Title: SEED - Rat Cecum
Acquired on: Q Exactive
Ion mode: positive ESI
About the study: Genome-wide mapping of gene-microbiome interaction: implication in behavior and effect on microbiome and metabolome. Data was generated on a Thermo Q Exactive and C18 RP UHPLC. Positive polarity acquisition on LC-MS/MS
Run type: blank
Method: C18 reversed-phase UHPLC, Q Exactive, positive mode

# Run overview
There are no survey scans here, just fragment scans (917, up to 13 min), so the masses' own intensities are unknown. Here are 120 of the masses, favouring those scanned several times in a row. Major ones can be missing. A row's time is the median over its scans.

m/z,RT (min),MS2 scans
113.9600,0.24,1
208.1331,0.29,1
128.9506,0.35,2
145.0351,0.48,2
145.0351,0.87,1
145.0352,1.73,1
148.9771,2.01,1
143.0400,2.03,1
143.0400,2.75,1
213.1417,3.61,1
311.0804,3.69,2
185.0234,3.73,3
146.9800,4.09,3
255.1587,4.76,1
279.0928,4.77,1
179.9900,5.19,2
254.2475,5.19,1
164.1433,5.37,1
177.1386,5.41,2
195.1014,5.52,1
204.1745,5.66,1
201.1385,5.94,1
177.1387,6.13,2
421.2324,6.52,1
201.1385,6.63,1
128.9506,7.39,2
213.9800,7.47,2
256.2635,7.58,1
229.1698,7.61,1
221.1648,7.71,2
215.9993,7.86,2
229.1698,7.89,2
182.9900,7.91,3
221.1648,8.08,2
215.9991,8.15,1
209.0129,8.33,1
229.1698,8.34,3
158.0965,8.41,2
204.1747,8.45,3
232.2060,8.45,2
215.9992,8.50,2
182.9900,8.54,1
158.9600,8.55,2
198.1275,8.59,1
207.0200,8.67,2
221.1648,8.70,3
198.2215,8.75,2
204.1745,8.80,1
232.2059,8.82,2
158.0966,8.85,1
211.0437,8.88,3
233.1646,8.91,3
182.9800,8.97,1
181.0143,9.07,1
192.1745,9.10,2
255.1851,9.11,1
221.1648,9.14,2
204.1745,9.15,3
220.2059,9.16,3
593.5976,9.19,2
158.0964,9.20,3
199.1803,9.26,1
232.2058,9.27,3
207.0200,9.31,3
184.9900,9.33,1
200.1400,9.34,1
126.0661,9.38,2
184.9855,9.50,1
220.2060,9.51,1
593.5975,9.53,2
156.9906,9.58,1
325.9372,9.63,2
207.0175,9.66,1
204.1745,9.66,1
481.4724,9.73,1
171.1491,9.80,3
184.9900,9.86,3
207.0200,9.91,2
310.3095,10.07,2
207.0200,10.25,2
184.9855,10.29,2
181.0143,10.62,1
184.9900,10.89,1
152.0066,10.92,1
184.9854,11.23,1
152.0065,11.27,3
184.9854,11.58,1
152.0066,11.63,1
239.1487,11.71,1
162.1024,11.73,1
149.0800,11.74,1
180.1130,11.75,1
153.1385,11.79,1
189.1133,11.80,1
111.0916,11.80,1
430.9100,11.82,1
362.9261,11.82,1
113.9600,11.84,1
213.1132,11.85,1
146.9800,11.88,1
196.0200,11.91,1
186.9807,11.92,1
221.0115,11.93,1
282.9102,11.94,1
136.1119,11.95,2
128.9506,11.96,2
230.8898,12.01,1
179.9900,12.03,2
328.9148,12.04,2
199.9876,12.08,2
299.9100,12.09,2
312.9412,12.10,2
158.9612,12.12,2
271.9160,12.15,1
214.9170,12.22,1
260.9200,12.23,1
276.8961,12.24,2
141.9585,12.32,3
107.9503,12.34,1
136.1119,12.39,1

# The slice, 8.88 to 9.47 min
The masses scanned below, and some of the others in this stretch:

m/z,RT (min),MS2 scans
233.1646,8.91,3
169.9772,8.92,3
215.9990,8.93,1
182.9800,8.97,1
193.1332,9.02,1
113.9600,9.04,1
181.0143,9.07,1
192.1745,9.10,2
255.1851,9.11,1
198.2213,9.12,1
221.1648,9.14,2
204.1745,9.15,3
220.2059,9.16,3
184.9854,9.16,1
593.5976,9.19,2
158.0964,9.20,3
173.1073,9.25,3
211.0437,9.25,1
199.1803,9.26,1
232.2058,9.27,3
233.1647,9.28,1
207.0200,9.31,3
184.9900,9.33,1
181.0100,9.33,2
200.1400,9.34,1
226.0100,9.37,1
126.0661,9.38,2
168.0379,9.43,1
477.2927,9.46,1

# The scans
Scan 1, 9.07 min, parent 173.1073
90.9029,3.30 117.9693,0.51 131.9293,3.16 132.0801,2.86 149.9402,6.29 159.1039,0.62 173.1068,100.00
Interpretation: Reads as inorganic or metal-containing ion.

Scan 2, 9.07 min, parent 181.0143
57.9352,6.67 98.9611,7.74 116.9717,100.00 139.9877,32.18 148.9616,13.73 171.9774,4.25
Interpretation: Reads as inorganic or metal-containing ion.

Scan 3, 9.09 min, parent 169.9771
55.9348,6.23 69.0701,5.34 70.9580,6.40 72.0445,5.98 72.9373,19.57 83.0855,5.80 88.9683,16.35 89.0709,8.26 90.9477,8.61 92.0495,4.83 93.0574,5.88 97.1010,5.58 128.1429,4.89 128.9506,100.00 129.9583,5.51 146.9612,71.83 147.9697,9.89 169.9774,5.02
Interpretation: Reads as inorganic or metal-containing ion.

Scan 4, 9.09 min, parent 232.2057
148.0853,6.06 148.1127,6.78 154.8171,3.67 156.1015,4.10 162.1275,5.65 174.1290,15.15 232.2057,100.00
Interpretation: Ion formula C16H26N+; adduct and structure open. A better scan would help confirm this.

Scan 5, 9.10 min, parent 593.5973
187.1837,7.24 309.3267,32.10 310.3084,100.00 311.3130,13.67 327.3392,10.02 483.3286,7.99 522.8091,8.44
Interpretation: Ion formula C38H77N2O2+; adduct and structure open. A better scan would help confirm this.

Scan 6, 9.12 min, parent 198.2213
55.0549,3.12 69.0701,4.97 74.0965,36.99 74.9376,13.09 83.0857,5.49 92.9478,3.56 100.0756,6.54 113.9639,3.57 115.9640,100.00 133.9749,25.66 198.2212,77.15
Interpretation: Likely formula C13H27N ([M+H]+, ion C13H28N+).

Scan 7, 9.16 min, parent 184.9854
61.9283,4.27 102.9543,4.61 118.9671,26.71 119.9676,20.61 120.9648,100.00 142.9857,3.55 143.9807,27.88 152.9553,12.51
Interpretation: Reads as inorganic or metal-containing ion.

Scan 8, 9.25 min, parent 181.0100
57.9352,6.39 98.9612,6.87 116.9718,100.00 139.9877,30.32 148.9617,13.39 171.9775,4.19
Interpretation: Reads as inorganic or metal-containing ion.

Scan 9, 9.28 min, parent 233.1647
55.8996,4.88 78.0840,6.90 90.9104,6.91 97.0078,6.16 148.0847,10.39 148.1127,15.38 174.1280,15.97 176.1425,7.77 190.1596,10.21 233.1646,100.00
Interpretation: Likely formula C14H20N2O ([M+H]+, ion C14H21N2O+).
Peak formulas, by exact mass: 233.1646 = precursor | 190.1596 = C13H20N+ (loss of HNCO) | 176.1425 = C12H18N+ (loss of C2H3NO) | 174.1280 = C12H16N+ (loss of C2H5NO) | 148.1127 = C10H14N+ (loss of C4H7NO)

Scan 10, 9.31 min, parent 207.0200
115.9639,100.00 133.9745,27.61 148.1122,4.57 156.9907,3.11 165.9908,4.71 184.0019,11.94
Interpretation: Reads as inorganic or metal-containing ion. A better scan would help confirm this.

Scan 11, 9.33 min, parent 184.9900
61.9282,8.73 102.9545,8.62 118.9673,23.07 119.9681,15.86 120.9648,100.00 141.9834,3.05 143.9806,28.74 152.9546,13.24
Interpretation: Reads as inorganic or metal-containing ion.

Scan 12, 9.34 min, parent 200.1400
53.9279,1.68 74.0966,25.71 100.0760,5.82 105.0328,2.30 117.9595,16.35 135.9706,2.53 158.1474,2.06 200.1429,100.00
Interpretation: Not annotated.

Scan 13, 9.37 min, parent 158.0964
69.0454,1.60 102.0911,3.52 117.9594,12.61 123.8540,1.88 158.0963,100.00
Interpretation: Reads as inorganic or metal-containing ion. A better scan would help confirm this.

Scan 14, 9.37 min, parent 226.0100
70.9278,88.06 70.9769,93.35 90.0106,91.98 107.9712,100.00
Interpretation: Reads as inorganic or metal-containing ion.

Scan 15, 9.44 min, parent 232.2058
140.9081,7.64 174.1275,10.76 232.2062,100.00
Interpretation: Likely formula C16H25N ([M+H]+, ion C16H26N+). A better scan would help confirm this.
Peak formulas, by exact mass: 232.2062 = precursor | 174.1275 = C12H16N+ (loss of C4H10)

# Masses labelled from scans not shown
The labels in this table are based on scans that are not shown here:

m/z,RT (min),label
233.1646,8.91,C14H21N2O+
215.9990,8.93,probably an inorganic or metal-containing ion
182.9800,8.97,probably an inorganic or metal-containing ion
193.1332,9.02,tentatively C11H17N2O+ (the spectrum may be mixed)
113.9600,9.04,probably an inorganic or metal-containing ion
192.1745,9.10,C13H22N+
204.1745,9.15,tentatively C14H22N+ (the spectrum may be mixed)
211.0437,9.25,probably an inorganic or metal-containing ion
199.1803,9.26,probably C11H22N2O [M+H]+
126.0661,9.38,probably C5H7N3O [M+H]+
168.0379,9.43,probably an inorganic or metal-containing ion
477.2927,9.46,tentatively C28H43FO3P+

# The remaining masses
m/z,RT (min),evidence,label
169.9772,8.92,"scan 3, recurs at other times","probably an inorganic or metal-containing ion (perhaps background, or a peak's tail)"
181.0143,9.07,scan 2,probably an inorganic or metal-containing ion
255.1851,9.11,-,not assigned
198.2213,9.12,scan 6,probably C13H27N [M+H]+
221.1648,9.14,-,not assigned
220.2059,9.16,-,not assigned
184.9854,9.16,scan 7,probably an inorganic or metal-containing ion
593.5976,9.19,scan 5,probably C38H77N2O2+
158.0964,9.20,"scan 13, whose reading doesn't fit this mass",not assigned
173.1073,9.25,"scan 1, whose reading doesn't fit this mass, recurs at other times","not assigned (perhaps background, or a peak's tail)"
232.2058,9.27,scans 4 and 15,probably C16H25N [M+H]+
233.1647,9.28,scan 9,probably C14H20N2O [M+H]+
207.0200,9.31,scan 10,probably an inorganic or metal-containing ion
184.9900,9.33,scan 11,probably an inorganic or metal-containing ion
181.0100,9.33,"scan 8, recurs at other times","probably an inorganic or metal-containing ion (perhaps background, or a peak's tail)"
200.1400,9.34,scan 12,not assigned
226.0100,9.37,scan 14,probably an inorganic or metal-containing ion